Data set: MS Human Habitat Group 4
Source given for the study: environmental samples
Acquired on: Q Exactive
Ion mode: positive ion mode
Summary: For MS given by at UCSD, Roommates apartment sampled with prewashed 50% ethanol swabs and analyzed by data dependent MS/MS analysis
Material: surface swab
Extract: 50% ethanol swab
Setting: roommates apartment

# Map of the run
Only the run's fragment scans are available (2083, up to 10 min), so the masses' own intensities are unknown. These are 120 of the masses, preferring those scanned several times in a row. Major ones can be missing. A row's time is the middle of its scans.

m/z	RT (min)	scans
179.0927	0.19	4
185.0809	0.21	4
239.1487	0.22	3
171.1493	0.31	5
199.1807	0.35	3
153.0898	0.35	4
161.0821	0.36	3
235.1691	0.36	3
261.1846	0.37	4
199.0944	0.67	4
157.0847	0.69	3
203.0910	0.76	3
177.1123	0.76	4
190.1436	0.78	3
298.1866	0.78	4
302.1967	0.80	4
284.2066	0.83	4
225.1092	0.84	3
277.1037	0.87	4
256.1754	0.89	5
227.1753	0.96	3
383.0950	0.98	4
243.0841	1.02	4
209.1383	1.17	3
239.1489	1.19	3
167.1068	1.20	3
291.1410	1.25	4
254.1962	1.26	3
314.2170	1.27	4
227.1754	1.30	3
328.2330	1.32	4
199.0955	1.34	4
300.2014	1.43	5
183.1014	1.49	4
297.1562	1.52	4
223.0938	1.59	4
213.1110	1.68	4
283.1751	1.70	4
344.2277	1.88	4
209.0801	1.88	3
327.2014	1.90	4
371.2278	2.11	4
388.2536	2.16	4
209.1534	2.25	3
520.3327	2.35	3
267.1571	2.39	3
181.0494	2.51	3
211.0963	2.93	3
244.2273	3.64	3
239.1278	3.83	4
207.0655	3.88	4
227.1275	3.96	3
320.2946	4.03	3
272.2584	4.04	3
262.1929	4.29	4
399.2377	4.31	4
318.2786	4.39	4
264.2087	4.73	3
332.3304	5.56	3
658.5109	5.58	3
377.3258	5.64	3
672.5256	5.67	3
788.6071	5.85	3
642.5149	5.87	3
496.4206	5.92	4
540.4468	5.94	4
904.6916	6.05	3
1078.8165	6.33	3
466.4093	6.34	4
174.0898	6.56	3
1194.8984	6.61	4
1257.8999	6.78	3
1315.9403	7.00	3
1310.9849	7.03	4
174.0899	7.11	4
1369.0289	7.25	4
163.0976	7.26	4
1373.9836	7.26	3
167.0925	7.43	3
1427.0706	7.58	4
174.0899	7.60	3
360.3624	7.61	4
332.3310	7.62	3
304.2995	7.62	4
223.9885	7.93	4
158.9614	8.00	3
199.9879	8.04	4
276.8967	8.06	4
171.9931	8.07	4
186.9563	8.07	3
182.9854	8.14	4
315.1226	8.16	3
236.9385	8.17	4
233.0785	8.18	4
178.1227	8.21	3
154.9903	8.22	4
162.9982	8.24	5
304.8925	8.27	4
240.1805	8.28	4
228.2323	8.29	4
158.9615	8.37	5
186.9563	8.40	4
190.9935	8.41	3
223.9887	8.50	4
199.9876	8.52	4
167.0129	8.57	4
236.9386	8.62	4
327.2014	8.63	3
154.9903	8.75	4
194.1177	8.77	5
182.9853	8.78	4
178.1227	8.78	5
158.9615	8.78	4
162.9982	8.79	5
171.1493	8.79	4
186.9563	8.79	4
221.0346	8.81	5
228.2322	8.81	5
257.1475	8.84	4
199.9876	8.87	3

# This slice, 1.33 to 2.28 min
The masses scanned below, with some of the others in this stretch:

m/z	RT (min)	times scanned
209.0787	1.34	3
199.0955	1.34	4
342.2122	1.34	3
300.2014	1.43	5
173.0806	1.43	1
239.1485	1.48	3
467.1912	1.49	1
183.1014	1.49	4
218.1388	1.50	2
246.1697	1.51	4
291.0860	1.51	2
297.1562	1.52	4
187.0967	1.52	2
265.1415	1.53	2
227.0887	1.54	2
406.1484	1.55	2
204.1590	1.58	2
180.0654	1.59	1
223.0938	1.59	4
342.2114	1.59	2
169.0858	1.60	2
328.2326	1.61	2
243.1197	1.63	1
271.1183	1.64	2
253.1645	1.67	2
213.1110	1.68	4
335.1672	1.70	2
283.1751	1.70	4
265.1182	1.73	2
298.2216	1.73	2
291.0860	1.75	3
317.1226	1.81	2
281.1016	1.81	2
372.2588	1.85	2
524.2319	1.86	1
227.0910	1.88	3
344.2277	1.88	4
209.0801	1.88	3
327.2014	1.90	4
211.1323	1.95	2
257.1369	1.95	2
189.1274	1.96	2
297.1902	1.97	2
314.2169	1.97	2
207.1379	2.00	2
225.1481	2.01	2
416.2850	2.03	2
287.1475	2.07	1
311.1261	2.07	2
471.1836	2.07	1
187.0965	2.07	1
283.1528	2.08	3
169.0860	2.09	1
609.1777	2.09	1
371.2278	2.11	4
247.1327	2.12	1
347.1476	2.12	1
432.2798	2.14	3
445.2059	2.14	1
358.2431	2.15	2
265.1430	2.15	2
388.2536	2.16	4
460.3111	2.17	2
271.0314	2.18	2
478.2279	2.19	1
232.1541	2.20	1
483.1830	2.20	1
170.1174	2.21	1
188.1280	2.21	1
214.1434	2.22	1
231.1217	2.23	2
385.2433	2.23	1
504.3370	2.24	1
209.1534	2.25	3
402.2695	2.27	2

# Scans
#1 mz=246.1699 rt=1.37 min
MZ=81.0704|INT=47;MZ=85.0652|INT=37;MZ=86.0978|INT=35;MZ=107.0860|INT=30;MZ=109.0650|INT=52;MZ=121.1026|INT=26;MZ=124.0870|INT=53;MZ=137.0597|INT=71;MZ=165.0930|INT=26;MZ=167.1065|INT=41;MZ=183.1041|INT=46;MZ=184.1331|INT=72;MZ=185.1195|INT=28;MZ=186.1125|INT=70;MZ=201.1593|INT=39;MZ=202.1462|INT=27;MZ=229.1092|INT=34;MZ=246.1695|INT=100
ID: Ion formula probably C12H24NO4+.

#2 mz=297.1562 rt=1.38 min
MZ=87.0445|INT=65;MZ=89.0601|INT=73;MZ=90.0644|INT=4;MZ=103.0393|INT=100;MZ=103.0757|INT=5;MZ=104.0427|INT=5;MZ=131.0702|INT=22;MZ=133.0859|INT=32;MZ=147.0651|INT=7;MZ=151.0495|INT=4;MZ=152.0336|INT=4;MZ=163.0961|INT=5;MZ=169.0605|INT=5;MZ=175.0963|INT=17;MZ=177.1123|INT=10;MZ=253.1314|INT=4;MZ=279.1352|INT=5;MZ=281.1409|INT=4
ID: Likely magnesium adduct ion: MgC17H23NO2+. Confidence 0.78.

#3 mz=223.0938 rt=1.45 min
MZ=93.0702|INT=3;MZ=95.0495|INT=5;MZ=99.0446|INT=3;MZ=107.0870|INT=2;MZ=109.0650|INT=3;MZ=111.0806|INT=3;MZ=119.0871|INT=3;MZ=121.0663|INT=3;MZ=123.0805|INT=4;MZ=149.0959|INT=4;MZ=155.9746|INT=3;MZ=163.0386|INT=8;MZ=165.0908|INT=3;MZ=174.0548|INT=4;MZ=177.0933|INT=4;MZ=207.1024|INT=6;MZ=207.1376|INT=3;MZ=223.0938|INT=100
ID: Ion formula probably C10H16NaO4+. A better scan would help confirm this.

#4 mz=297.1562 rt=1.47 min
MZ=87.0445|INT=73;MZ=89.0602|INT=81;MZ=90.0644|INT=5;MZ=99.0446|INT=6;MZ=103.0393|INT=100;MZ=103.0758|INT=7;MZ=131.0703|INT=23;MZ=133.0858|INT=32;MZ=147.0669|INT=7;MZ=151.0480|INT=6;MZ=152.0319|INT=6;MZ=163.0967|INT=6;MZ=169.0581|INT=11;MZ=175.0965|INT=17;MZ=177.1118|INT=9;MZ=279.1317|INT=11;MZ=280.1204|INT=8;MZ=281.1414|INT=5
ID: Likely magnesium adduct ion: MgC17H23NO2+. Confidence 0.78.

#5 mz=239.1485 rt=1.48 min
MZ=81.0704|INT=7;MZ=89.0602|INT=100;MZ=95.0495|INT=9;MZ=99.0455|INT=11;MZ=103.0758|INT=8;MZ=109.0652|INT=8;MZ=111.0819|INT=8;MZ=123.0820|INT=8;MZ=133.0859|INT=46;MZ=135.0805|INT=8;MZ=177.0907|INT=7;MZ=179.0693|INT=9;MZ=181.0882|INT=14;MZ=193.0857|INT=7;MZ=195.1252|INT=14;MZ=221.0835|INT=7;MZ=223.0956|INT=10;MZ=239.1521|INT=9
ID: Tentatively pentaethylene glycol, OCCOCCOCCOCCOCCO (C10H22O6, [M+H]+). Confidence 0.52.
Candidates for C10H22O6 [M+H]+, with the chance of each:
- pentaethylene glycol, OCCOCCOCCOCCOCCO, p=0.52
- none of these, p=0.48
Fragment ions:
- 81.0704: C6H9+
- 89.0602: C4H9O2+ (loss of C6H14O4)
- 95.0495: C6H7O+
- 103.0758: C5H11O2+ (loss of C5H12O4)
- 109.0652: C7H9O+
- 135.0805: C9H11O+

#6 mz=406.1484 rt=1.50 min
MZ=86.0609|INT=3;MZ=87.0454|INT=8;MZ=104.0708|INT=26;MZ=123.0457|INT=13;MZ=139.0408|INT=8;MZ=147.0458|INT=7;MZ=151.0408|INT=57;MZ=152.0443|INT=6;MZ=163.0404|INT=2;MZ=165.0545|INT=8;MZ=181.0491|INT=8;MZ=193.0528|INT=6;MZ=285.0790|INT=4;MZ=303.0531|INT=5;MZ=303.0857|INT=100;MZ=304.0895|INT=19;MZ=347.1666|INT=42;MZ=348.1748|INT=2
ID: Likely formula C20H23NO8 ([M+H]+, ion C20H24NO8+). A better scan would help confirm this. Confidence 0.88.
Candidates for C20H23NO8 [M+H]+, with the chance of each:
- O=C(O)CCCNCc1c(O)cc(O)c2c1OC(c1ccc(O)c(O)c1)C(O)C2 (in silico), p=0.18
- none of these, p=0.82
Fragment ions:
- 104.0708: C4H10NO2+
- 165.0545: C9H9O3+
- 181.0491: C9H9O4+
- 303.0857: C16H15O6+ (loss of C4H9NO2)

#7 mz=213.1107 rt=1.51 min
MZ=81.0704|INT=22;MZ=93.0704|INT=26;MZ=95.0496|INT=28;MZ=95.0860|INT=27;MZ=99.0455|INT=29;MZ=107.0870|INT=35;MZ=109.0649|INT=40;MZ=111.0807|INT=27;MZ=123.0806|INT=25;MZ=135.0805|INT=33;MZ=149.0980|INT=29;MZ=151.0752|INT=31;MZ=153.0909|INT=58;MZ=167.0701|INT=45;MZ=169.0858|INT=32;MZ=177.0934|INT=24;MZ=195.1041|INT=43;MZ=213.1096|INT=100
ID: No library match. Formula: undetermined. Mass differences fit C2H6O to 167.0701, C2H4O2 to 153.0909. Small ions: 135.0805 C9H11O+, 123.0806 C8H11O+, 111.0807 C7H11O+, 109.0649 C7H9O+, 95.0860 C7H11+, 95.0496 C6H7O+, 93.0704 C7H9+, 81.0704 C6H9+.

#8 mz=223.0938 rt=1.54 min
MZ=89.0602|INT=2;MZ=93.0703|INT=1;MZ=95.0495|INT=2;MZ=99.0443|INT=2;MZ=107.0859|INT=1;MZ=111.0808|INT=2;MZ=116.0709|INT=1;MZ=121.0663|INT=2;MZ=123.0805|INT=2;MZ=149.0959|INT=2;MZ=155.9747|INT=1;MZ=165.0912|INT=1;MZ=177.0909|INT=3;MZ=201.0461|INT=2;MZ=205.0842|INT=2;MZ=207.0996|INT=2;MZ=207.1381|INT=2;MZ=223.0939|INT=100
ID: Ion formula probably C10H16NaO4+.

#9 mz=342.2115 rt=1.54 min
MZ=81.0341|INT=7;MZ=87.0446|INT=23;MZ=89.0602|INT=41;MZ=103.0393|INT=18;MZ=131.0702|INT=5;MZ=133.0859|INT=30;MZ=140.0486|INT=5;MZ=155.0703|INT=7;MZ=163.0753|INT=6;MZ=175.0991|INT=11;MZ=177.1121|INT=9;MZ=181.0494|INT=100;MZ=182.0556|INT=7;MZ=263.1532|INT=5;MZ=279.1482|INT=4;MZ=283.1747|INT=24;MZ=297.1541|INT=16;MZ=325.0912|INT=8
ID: Ion formula probably C14H32NO8+. Confidence 0.67.
Fragment ions:
- 81.0341: C5H5O+
- 87.0446: C4H7O2+
- 89.0602: C4H9O2+
- 103.0393: C4H7O3+
- 131.0702: C6H11O3+
- 155.0703: C8H11O3+
- 163.0753: C10H11O2+
- 175.0991: C11H13NO+•
- 177.1121: C8H17O4+ (loss of C6H15NO4)
- 181.0494: C9H9O4+
- 283.1747: C12H27O7+ (loss of C2H5NO)
- 297.1541: C12H25O8+ (loss of C2H7N)

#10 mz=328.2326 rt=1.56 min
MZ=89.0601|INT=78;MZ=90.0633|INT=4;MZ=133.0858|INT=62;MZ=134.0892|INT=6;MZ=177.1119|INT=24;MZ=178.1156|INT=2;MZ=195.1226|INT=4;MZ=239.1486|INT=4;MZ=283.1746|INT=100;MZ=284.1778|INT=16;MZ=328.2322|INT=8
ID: Tentatively CCOCCOCCOCCOCCOCCOCCO (C14H30O7, [M+NH4]+). Confidence 0.62. Class: Organooxygen compounds.
Candidates for C14H30O7 [M+NH4]+, with the chance of each:
- CCOCCOCCOCCOCCOCCOCCO, p=0.62
- none of these, p=0.38
Fragment ions:
- 89.0601: C4H9O2+
- 177.1119: C8H17O4+
- 195.1226: C8H19O5+ (loss of C6H15NO2)
- 283.1746: C12H27O7+ (loss of C2H7N)
- 328.2322: precursor

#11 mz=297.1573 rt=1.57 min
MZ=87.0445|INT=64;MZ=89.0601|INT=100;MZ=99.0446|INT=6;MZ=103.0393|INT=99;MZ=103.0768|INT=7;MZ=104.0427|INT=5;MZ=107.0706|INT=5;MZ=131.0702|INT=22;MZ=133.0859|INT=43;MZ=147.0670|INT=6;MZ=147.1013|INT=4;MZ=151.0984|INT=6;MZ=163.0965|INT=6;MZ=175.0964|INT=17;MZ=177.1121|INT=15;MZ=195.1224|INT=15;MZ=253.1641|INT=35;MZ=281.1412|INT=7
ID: Likely magnesium adduct ion: MgC17H23NO2+. Confidence 0.78.

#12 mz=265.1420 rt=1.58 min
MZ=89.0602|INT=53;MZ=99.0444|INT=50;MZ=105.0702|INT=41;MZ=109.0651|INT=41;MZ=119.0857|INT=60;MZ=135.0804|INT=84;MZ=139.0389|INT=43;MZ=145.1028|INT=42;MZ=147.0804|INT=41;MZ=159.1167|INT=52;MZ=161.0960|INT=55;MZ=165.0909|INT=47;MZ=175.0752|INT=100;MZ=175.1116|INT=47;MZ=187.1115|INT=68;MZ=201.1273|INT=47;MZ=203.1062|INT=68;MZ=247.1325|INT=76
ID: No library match. Formula: undetermined. Mass differences fit H2O to 247.1325, CH2O2 + H2O to 201.1273. Small ions: 159.1167 C12H15+, 139.0389 C7H7O3+, 135.0804 C9H11O+, 119.0857 C9H11+, 109.0651 C7H9O+, 105.0702 C8H9+, 99.0444 C5H7O2+, 89.0602 C4H9O2+.

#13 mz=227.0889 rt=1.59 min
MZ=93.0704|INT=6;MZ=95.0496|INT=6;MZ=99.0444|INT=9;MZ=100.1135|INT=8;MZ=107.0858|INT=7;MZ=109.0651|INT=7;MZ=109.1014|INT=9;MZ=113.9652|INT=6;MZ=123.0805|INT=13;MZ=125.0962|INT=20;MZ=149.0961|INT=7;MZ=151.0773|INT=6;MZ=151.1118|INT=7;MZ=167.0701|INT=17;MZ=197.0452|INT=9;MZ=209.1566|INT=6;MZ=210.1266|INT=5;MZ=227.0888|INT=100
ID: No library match. Formula: undetermined. Small ions: 125.0962 C8H13O+, 99.0444 C5H7O2+.

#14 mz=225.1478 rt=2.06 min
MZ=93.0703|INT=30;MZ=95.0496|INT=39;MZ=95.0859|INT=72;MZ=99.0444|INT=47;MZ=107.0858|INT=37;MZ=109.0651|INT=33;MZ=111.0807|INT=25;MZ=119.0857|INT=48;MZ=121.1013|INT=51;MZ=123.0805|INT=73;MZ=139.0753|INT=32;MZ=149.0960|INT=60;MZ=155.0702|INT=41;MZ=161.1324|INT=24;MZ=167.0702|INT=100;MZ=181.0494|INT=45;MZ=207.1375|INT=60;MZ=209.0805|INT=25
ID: The ion is C13H21O3+. Confidence 1.00.
Fragment ions:
- 93.0703: C7H9+ (loss of C6H12O3)
- 95.0496: C6H7O+ (loss of C7H14O2)
- 95.0859: C7H11+ (loss of C6H10O3)
- 99.0444: C5H7O2+ (loss of C8H14O)
- 107.0858: C8H11+ (loss of C5H10O3)
- 109.0651: C7H9O+ (loss of C6H12O2)
- 111.0807: C7H11O+ (loss of C6H10O2)
- 119.0857: C9H11+ (loss of C4H10O3)
- 121.1013: C9H13+ (loss of C4H8O3)
- 123.0805: C8H11O+ (loss of C5H10O2)
- 139.0753: C8H11O2+ (loss of C5H10O)
- 149.0960: C10H13O+ (loss of C3H8O2)
- 155.0702: C8H11O3+ (loss of C5H10)
- 161.1324: C12H17+ (loss of CH2O2 + H2O)
- 167.0702: C9H11O3+ (loss of C4H10)
- 207.1375: C13H19O2+ (loss of H2O)

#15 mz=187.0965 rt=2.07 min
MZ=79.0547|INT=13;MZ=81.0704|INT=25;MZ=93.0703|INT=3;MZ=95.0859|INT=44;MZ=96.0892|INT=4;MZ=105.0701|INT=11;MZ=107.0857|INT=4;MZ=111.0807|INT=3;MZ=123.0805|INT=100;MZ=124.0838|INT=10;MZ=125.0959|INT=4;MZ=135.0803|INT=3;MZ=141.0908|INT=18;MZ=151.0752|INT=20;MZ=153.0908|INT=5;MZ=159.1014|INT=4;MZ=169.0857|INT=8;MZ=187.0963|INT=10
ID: Likely formula C9H14O4 ([M+H]+, ion C9H15O4+). Confidence 0.90.
Fragment ions:
- 79.0547: C6H7+ (loss of C3H8O4)
- 81.0704: C6H9+ (loss of C3H6O4)
- 95.0859: C7H11+ (loss of C2H4O4)
- 105.0701: C8H9+
- 107.0857: C8H11+ (loss of CH4O4)
- 123.0805: C8H11O+ (loss of CH2O2 + H2O)
- 141.0908: C8H13O2+ (loss of CH2O2)
- 151.0752: C9H11O2+ (loss of 2 H2O)
- 169.0857: C9H13O3+ (loss of H2O)
- 187.0963: precursor

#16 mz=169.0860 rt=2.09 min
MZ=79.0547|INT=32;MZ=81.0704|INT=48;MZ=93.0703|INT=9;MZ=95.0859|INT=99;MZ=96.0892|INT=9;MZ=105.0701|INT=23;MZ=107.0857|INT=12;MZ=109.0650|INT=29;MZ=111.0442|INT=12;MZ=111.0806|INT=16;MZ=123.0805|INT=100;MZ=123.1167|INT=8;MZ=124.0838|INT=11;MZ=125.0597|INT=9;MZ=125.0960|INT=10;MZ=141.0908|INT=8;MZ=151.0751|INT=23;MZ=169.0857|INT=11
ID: Elutes with scan 15, and the two masses fit one molecule, C9H14O4, as [M+H]+ there and [M+H-H2O]+ here. The ion is then C9H13O3+.
Fragment ions:
- 79.0547: C6H7+ (loss of C3H6O3)
- 81.0704: C6H9+ (loss of C3H4O3)
- 93.0703: C7H9+ (loss of C2H4O3)
- 95.0859: C7H11+ (loss of C2H2O3)
- 105.0701: C8H9+ (loss of CH2O2 + H2O)
- 107.0857: C8H11+ (loss of CH2O3)
- 109.0650: C7H9O+ (loss of C2H4O2)
- 111.0442: C6H7O2+ (loss of C3H6O)
- 111.0806: C7H11O+ (loss of C2H2O2)
- 123.0805: C8H11O+ (loss of CH2O2)
- 125.0597: C7H9O2+ (loss of C2H4O)
- 141.0908: C8H13O2+ (loss of CO)
- 151.0751: C9H11O2+ (loss of H2O)
- 169.0857: precursor

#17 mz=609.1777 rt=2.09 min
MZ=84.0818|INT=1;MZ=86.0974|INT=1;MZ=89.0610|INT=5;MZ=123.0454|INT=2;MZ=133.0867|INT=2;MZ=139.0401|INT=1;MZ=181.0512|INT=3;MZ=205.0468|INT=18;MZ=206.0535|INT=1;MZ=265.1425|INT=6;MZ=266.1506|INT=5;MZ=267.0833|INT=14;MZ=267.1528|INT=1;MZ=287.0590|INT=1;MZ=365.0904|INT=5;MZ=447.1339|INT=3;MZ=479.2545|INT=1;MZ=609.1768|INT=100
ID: Likely formula C26H34O15 ([M+Na]+, ion C26H34NaO15+). Confidence 0.93.
Candidates for C26H34O15 [M+Na]+, with the chance of each:
- COc1cc(C(=O)OCC2OC(OC(CO)C(O)c3cc(OC)c(O)c(OC)c3)C(O)C(O)C2O)cc(OC)c1O, p=0.31
- COc1cc(C(=O)OCC2OC(Oc3c(OC)cc(C(O)C(O)CO)cc3OC)C(O)C(O)C2O)cc(OC)c1O (in silico), p=0.11
- none of these, p=0.58
Fragment ions:
- 205.0468: C9H10NaO4+
- 265.1425: C15H21O4+
- 266.1506: C15H22O4+•
- 267.0833: C11H16NaO6+
- 609.1768: precursor

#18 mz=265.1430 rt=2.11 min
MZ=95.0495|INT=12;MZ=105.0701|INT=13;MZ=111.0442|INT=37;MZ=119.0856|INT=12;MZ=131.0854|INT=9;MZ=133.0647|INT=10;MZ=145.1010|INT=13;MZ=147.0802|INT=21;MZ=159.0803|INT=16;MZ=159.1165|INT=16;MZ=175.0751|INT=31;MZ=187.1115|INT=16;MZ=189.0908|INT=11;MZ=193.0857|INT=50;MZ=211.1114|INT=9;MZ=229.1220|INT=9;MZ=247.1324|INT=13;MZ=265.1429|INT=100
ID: The ion is C15H21O4+. Confidence 1.00.
Fragment ions:
- 95.0495: C6H7O+ (loss of C9H14O3)
- 105.0701: C8H9+ (loss of C7H12O4)
- 111.0442: C6H7O2+ (loss of C9H14O2)
- 119.0856: C9H11+ (loss of C6H10O4)
- 131.0854: C10H11+ (loss of C5H10O4)
- 133.0647: C9H9O+ (loss of C6H12O3)
- 145.1010: C11H13+ (loss of C4H8O4)
- 147.0802: C10H11O+ (loss of C5H10O3)
- 159.0803: C11H11O+ (loss of C4H10O3)
- 159.1165: C12H15+ (loss of C3H6O4)
- 175.0751: C11H11O2+ (loss of C4H10O2)
- 187.1115: C13H15O+ (loss of C2H6O3)
- 189.0908: C12H13O2+ (loss of C3H8O2)
- 193.0857: C11H13O3+ (loss of C4H8O)
- 211.1114: C15H15O+ (loss of 3 H2O)
- 229.1220: C15H17O2+ (loss of 2 H2O)
- 247.1324: C15H19O3+ (loss of H2O)
- 265.1429: precursor

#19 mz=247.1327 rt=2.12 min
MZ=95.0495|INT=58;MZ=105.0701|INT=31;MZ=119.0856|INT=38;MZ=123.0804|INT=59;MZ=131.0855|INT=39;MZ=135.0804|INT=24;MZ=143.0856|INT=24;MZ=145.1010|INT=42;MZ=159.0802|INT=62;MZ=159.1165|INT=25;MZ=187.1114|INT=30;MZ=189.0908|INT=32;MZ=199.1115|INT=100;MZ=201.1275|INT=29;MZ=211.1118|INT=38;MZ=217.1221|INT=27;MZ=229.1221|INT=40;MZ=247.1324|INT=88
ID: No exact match. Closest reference: Dihydroartemisinin, CC1CCC2C(C)C(O)OC3OC4(C)CCC1C32OO4 ([M+H-2H2O]+ 249.1485), shifted by -2.0157 (-H2). That gives C15H19O3+. The scaffold is a hypothesis.
Fragment ions:
- 95.0495: C6H7O+ (loss of C9H12O2)
- 105.0701: C8H9+ (loss of C7H10O3)
- 119.0856: C9H11+ (loss of C6H8O3)
- 123.0804: C8H11O+ (loss of C7H8O2)
- 131.0855: C10H11+ (loss of C5H8O3)
- 135.0804: C9H11O+ (loss of C6H8O2)
- 143.0856: C11H11+ (loss of C4H8O3)
- 145.1010: C11H13+ (loss of C4H6O3)
- 159.0802: C11H11O+ (loss of C4H8O2)
- 159.1165: C12H15+ (loss of C3H4O3)
- 187.1114: C13H15O+ (loss of C2H4O2)
- 189.0908: C12H13O2+ (loss of C3H6O)
- 201.1275: C14H17O+ (loss of CH2O2)
- 211.1118: C15H15O+ (loss of 2 H2O)
- 229.1221: C15H17O2+ (loss of H2O)
- 247.1324: precursor

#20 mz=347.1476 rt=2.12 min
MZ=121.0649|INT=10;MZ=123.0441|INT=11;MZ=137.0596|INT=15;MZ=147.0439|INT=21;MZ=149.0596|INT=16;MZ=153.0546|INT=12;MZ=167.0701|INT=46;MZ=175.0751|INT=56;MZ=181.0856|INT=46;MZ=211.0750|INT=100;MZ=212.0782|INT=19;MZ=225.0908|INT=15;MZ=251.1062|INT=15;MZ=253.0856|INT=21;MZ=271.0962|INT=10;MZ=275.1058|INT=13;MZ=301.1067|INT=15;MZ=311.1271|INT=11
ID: The ion is C19H23O6+. Confidence 0.99.
Fragment ions:
- 121.0649: C8H9O+
- 123.0441: C7H7O2+
- 137.0596: C8H9O2+
- 147.0439: C9H7O2+
- 149.0596: C9H9O2+ (loss of C10H14O4)
- 153.0546: C8H9O3+ (loss of C11H14O3)
- 167.0701: C9H11O3+ (loss of C10H12O3)
- 175.0751: C11H11O2+ (loss of C8H12O4)
- 181.0856: C10H13O3+ (loss of C9H10O3)
- 211.0750: C14H11O2+ (loss of C5H12O4)
- 225.0908: C15H13O2+ (loss of C4H10O4)
- 251.1062: C17H15O2+
- 253.0856: C16H13O3+
- 271.0962: C16H15O4+ (loss of C3H8O2)
- 275.1058: C19H15O2+
- 301.1067: C17H17O5+ (loss of C2H6O)
- 311.1271: C19H19O4+ (loss of 2 H2O)

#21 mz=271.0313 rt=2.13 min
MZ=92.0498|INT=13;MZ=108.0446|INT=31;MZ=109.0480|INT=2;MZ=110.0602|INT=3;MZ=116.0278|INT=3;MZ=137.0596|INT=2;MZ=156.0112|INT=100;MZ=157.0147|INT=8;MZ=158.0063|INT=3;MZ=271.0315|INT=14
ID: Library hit: sulfamethizole; C9H10N4O2S2; [M+H]+; Cc1nnc(NS(=O)(=O)c2ccc(N)cc2)s1.
Fragment ions:
- 92.0498: C6H6N+ (loss of C3H5N3O2S2)
- 108.0446: C6H6NO+ (loss of C3H5N3OS2)
- 116.0278: C3H6N3S+ (loss of C6H5NO2S)
- 156.0112: C6H6NO2S+ (loss of C3H5N3S)
- 271.0315: precursor

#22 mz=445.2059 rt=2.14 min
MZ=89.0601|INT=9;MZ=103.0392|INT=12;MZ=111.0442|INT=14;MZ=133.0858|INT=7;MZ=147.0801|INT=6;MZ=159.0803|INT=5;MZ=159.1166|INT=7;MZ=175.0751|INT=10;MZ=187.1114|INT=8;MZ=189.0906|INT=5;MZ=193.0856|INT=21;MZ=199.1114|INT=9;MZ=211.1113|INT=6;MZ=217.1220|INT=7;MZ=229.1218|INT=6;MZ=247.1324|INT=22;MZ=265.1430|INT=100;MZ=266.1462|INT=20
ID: C21H32O10, [M+H]+, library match (level 2). SMILES CC(C=CC1(O)C2(C)COC1(C)CC(OC1OC(CO)C(O)C(O)C1O)C2)=CC(=O)O A positional isomer or stereoisomer could give the same spectrum.
Fragment ions:
- 111.0442: C6H7O2+
- 147.0801: C10H11O+
- 159.0803: C11H11O+
- 159.1166: C12H15+
- 175.0751: C11H11O2+
- 187.1114: C13H15O+
- 189.0906: C12H13O2+
- 193.0856: C11H13O3+
- 199.1114: C14H15O+
- 211.1113: C15H15O+
- 217.1220: C14H17O2+
- 229.1218: C15H17O2+
- 247.1324: C15H19O3+ (loss of C6H14O7)
- 265.1430: C15H21O4+ (loss of C6H12O6)

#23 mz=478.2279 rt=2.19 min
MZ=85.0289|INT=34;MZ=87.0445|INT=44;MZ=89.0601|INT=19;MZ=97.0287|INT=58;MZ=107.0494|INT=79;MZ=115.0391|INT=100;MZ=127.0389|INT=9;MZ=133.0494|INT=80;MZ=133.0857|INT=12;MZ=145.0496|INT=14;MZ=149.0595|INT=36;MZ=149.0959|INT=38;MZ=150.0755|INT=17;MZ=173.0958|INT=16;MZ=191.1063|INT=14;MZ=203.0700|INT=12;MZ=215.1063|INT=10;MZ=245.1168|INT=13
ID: Level 2: C21H32O11 | [M+NH4]+ | CC(CCc1ccc(O)cc1)OC1OC(COC2OCC(O)(CO)C2O)C(O)C(O)C1O Isomers are not excluded.
Fragment ions:
- 85.0289: C4H5O2+
- 87.0445: C4H7O2+
- 97.0287: C5H5O2+
- 107.0494: C7H7O+
- 115.0391: C5H7O3+
- 127.0389: C6H7O3+
- 133.0494: C5H9O4+
- 145.0496: C6H9O4+
- 149.0595: C9H9O2+
- 149.0959: C10H13O+
- 150.0755: C5H12NO4+
- 173.0958: C12H13O+
- 191.1063: C12H15O2+
- 203.0700: C12H11O3+
- 215.1063: C14H15O2+
- 245.1168: C15H17O3+

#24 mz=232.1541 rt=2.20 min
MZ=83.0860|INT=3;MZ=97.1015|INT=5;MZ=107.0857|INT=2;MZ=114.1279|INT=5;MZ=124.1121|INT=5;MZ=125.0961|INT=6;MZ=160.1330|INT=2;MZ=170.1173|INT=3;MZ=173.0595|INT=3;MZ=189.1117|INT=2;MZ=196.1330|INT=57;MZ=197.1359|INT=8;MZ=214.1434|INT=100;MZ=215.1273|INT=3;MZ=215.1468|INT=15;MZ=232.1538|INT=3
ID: The ion is C11H22NO4+. Confidence 1.00.
Fragment ions:
- 97.1015: C7H13+ (loss of C4H9NO4)
- 114.1279: C7H16N+ (loss of C4H6O4)
- 124.1121: C8H14N+ (loss of C3H8O4)
- 125.0961: C8H13O+ (loss of C3H9NO3)
- 196.1330: C11H18NO2+ (loss of 2 H2O)
- 214.1434: C11H20NO3+ (loss of H2O)
- 232.1538: precursor

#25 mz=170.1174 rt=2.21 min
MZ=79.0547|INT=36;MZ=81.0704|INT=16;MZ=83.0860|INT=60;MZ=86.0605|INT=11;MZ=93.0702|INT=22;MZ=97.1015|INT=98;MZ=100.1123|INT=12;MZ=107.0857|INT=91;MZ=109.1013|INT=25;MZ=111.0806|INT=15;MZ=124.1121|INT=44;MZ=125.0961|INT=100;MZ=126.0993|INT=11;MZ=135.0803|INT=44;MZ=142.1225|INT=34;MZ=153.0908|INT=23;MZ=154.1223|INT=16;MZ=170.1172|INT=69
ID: The ion is C9H16NO2+. Confidence 1.00.
Fragment ions:
- 79.0547: C6H7+ (loss of C3H9NO2)
- 81.0704: C6H9+ (loss of C3H7NO2)
- 83.0860: C6H11+ (loss of C3H5NO2)
- 86.0605: C4H8NO+ (loss of C5H8O)
- 93.0702: C7H9+ (loss of C2H7NO2)
- 97.1015: C7H13+ (loss of C2H3NO2)
- 100.1123: C6H14N+ (loss of C3H2O2)
- 107.0857: C8H11+ (loss of CH5NO2)
- 109.1013: C8H13+ (loss of CH3NO2)
- 111.0806: C7H11O+ (loss of C2H5NO)
- 124.1121: C8H14N+ (loss of CH2O2)
- 125.0961: C8H13O+ (loss of CH3NO)
- 135.0803: C9H11O+ (loss of H2O + NH3)
- 142.1225: C8H16NO+ (loss of CO)
- 153.0908: C9H13O2+ (loss of NH3)
- 170.1172: precursor

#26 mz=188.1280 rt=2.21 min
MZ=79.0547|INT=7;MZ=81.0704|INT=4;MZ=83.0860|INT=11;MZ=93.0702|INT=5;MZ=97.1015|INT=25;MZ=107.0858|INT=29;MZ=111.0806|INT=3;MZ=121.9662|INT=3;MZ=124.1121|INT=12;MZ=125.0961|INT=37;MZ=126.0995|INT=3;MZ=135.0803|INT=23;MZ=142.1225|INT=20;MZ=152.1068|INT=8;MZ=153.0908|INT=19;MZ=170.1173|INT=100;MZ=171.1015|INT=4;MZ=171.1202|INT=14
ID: Tentatively 9-amino-9-oxononanoic acid, NC(=O)CCCCCCCC(=O)O (C9H17NO3, [M+H]+). Confidence 0.52.
Candidates for C9H17NO3 [M+H]+, with the chance of each:
- 9-amino-9-oxononanoic acid, NC(=O)CCCCCCCC(=O)O, p=0.52
- 8-amino-7-oxononanoic acid, CC(N)C(=O)CCCCCC(=O)O, p=0.07
- 8-amino-2-methyl-8-oxooctanoic acid, CC(CCCCCC(N)=O)C(=O)O, p=0.05
- none of these, p=0.36
Fragment ions:
- 79.0547: C6H7+
- 81.0704: C6H9+ (loss of C3H9NO3)
- 83.0860: C6H11+ (loss of C3H7NO3)
- 93.0702: C7H9+
- 97.1015: C7H13+ (loss of C2H5NO3)
- 107.0858: C8H11+
- 124.1121: C8H14N+ (loss of CH2O2 + H2O)
- 125.0961: C8H13O+ (loss of CH5NO2)
- 135.0803: C9H11O+ (loss of 2 H2O + NH3)
- 142.1225: C8H16NO+ (loss of CH2O2)
- 152.1068: C9H14NO+ (loss of 2 H2O)
- 153.0908: C9H13O2+ (loss of H2O + NH3)
- 170.1173: C9H16NO2+ (loss of H2O)
- 171.1015: C9H15O3+ (loss of NH3)

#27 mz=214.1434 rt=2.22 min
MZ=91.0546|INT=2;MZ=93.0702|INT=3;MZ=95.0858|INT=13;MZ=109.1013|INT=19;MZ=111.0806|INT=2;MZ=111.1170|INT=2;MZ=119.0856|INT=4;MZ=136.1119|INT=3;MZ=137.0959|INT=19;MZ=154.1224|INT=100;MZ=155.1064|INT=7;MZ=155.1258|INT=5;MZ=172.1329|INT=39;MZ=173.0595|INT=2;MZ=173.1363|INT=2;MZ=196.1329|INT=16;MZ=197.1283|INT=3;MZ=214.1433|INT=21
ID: The ion is C11H20NO3+. Confidence 0.98.
Fragment ions:
- 95.0858: C7H11+ (loss of C4H9NO3)
- 109.1013: C8H13+ (loss of C3H7NO3)
- 119.0856: C9H11+
- 137.0959: C9H13O+ (loss of C2H7NO2)
- 154.1224: C9H16NO+ (loss of C2H4O2)
- 155.1064: C9H15O2+ (loss of C2H5NO)
- 172.1329: C9H18NO2+ (loss of C2H2O)
- 196.1329: C11H18NO2+ (loss of H2O)
- 214.1433: precursor

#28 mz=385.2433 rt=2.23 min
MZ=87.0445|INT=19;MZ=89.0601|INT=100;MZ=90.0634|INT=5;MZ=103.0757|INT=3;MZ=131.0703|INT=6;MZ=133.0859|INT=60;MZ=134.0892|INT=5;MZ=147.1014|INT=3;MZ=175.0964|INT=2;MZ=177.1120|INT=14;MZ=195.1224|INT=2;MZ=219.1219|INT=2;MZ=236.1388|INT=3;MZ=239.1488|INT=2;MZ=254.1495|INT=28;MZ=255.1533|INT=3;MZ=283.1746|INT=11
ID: The ion is C17H37O9+. A better scan would help confirm this. Confidence 0.96.
Fragment ions:
- 87.0445: C4H7O2+
- 89.0601: C4H9O2+
- 131.0703: C6H11O3+
- 177.1120: C8H17O4+
- 283.1746: C12H27O7+ (loss of C5H10O2)

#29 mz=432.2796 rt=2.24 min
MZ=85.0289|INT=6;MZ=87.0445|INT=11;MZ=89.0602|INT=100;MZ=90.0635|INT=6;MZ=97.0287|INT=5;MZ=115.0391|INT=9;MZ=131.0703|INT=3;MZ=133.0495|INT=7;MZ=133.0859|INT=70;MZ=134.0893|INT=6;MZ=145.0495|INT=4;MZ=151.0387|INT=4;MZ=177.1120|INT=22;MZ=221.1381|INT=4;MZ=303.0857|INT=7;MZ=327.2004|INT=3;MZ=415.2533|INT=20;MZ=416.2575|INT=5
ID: Likely Nonaethylene glycol, OCCOCCOCCOCCOCCOCCOCCOCCOCCO (C18H38O10, [M+NH4]+). Confidence 0.86.
Candidates for C18H38O10 [M+NH4]+, with the chance of each:
- Nonaethylene glycol, OCCOCCOCCOCCOCCOCCOCCOCCOCCO, p=0.86
- none of these, p=0.14
Fragment ions:
- 85.0289: C4H5O2+
- 87.0445: C4H7O2+
- 89.0602: C4H9O2+
- 97.0287: C5H5O2+
- 115.0391: C5H7O3+
- 133.0495: C5H9O4+
- 151.0387: C8H7O3+
- 177.1120: C8H17O4+
- 415.2533: C18H39O10+ (loss of NH3)

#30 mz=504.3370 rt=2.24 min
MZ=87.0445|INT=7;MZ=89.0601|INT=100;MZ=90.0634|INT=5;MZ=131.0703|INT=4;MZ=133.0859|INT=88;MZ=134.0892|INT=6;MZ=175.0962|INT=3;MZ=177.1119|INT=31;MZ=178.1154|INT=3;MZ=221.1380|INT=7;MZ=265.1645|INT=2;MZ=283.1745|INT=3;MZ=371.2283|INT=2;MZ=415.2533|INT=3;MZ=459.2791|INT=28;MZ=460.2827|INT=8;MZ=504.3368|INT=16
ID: Tentatively CCOCCOCCOCCOCCOCCOCCOCCOCCOCCOCCO (C22H46O11, [M+NH4]+). Confidence 0.64.
Candidates for C22H46O11 [M+NH4]+, with the chance of each:
- CCOCCOCCOCCOCCOCCOCCOCCOCCOCCOCCO, p=0.64
- OCCOCCOCCOCCOCCCCOCCOCCOCCOCCOCCO, p=0.03
- none of these, p=0.33
Fragment ions:
- 87.0445: C4H7O2+
- 89.0601: C4H9O2+
- 177.1119: C8H17O4+
- 221.1380: C10H21O5+
- 459.2791: C20H43O11+ (loss of C2H7N)
- 504.3368: precursor

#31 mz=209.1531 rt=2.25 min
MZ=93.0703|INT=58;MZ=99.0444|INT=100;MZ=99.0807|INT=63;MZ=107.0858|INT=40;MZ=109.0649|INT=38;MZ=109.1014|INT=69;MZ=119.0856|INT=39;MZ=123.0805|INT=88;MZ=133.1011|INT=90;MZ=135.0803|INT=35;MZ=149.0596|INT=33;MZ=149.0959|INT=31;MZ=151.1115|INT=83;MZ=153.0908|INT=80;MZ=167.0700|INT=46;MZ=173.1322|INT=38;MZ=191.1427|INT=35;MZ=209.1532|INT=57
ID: Precursor ion composition C13H21O2+; no structure assigned.
Fragment ions:
- 93.0703: C7H9+ (loss of C6H12O2)
- 99.0444: C5H7O2+ (loss of C8H14)
- 99.0807: C6H11O+ (loss of C7H10O)
- 107.0858: C8H11+ (loss of C5H10O2)
- 109.0649: C7H9O+ (loss of C6H12O)
- 109.1014: C8H13+ (loss of C5H8O2)
- 119.0856: C9H11+ (loss of C4H10O2)
- 123.0805: C8H11O+ (loss of C5H10O)
- 135.0803: C9H11O+ (loss of C4H10O)
- 149.0959: C10H13O+ (loss of C3H8O)
- 151.1115: C10H15O+ (loss of C3H6O)
- 153.0908: C9H13O2+ (loss of C4H8)
- 173.1322: C13H17+ (loss of 2 H2O)
- 191.1427: C13H19O+ (loss of H2O)
- 209.1532: precursor

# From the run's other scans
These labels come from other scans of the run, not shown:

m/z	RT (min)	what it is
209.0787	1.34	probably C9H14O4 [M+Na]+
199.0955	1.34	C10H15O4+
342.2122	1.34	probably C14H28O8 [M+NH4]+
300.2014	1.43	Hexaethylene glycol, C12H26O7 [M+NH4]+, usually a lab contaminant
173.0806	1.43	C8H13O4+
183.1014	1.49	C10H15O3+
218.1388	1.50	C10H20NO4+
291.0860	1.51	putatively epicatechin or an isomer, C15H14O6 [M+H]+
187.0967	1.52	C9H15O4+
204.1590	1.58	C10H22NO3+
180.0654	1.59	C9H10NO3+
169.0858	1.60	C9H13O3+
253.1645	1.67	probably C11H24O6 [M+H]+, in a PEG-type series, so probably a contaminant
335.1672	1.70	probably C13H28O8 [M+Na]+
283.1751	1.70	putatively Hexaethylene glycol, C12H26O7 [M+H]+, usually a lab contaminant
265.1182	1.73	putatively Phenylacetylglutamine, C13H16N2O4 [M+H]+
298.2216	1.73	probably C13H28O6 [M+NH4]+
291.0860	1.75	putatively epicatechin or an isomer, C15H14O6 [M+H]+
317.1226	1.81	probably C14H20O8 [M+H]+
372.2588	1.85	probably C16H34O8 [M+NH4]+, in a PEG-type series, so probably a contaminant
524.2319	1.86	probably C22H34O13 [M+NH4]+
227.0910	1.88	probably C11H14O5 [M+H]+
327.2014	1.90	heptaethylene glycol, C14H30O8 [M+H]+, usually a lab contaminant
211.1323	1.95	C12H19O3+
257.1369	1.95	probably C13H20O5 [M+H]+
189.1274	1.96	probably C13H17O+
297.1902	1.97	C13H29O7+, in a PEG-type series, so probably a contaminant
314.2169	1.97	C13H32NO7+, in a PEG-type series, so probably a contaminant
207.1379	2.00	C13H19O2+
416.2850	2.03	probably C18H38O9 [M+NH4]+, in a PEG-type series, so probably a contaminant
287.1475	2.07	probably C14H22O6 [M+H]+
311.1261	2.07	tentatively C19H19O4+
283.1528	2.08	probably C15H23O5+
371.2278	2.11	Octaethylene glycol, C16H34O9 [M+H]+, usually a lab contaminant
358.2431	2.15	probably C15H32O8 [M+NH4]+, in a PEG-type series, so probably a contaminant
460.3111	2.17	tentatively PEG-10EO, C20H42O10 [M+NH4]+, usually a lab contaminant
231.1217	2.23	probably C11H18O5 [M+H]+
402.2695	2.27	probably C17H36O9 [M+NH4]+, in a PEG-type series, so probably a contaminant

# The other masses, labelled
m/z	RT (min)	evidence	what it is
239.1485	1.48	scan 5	tentatively pentaethylene glycol, C10H22O6 [M+H]+, usually a lab contaminant
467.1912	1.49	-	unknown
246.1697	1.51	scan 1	tentatively C12H24NO4+
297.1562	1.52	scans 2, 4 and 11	probably a magnesium adduct ion
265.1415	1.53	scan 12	unknown
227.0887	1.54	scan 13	unknown
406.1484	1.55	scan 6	probably C20H23NO8 [M+H]+
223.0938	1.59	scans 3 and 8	tentatively C10H16NaO4+
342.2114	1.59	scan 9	tentatively C14H32NO8+
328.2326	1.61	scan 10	tentatively CCOCCOCCOCCOCCOCCOCCO, C14H30O7 [M+NH4]+, usually a lab contaminant
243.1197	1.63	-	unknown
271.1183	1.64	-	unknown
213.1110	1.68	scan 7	unknown
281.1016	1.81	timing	probably [M+H-2H2O]+ of the molecule that gives 317.1226 (C14H20O8)
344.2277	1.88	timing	probably [M+NH4]+ of the molecule that gives 327.2014 (heptaethylene glycol), usually a lab contaminant
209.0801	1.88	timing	probably [M+H-H2O]+ of the molecule that gives 227.0910 (C11H14O5)
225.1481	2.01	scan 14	C13H21O3+
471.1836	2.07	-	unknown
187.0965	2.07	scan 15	probably C9H14O4 [M+H]+
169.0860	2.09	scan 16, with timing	probably [M+H-H2O]+ of the molecule that gives 187.0965 (C9H14O4)
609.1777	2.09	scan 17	probably C26H34O15 [M+Na]+
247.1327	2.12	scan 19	C15H19O3+
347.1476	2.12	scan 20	C19H23O6+
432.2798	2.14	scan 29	likely Nonaethylene glycol, C18H38O10 [M+NH4]+, usually a lab contaminant
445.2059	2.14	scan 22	putatively CC(C=CC1(O)C2(C)COC1(C)CC(OC1OC(CO)C(O)C(O)C1O)C2)=CC(=O)O or an isomer, C21H32O10 [M+H]+
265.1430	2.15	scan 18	C15H21O4+
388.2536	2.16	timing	probably [M+NH4]+ of the molecule that gives 371.2278 (Octaethylene glycol), usually a lab contaminant
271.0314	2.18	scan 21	putatively sulfamethizole, C9H10N4O2S2 [M+H]+, often an added standard
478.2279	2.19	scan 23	putatively CC(CCc1ccc(O)cc1)OC1OC(COC2OCC(O)(CO)C2O)C(O)C(O)C1O or an isomer, C21H32O11 [M+NH4]+
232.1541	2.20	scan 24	C11H22NO4+
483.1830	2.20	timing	probably [M+Na]+ of the molecule that gives 478.2279 (C21H32O11)
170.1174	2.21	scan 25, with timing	probably [M+H-H2O]+ of the molecule that gives 188.1280 (tentatively 9-amino-9-oxononanoic acid)
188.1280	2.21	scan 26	tentatively 9-amino-9-oxononanoic acid, C9H17NO3 [M+H]+
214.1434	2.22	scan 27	C11H20NO3+
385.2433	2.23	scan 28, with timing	probably [M+H]+ of the molecule that gives 402.2695 (C17H36O9), in a PEG-type series, so probably a contaminant
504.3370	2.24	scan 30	tentatively CCOCCOCCOCCOCCOCCOCCOCCOCCOCCOCCO, C22H46O11 [M+NH4]+, usually a lab contaminant
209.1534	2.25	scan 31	C13H21O2+

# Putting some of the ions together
- At 1.81 min, 2 masses probably come from one molecule, C14H20O8: 317.1226 [M+H]+ and 281.1016 [M+H-2H2O]+.
- At 1.88 min, 2 masses probably come from one molecule, C11H14O5: 227.0910 [M+H]+ and 209.0801 [M+H-H2O]+.
- At 1.90 min, 2 masses probably come from one molecule, heptaethylene glycol (C14H30O8), usually a lab contaminant: 327.2014 [M+H]+ and 344.2277 [M+NH4]+.
- At 2.07 min, 2 masses probably come from one molecule, C9H14O4: 187.0965 [M+H]+ and 169.0860 [M+H-H2O]+.
- At 2.11 min, 2 masses probably come from one molecule, Octaethylene glycol (C16H34O9), usually a lab contaminant: 371.2278 [M+H]+ and 388.2536 [M+NH4]+.
- At 2.19 min, 2 masses probably come from one molecule, putatively CC(CCc1ccc(O)cc1)OC1OC(COC2OCC(O)(CO)C2O)C(O)C(O)C1O or an isomer (C21H32O11): 478.2279 [M+NH4]+ and 483.1830 [M+Na]+.
- At 2.21 min, 2 masses probably come from one molecule, tentatively 9-amino-9-oxononanoic acid (C9H17NO3): 188.1280 [M+H]+ and 170.1174 [M+H-H2O]+.
- At 2.27 min, 2 masses probably come from one molecule, C17H36O9, in a PEG-type series, so probably a contaminant: 402.2695 [M+NH4]+ and 385.2433 [M+H]+.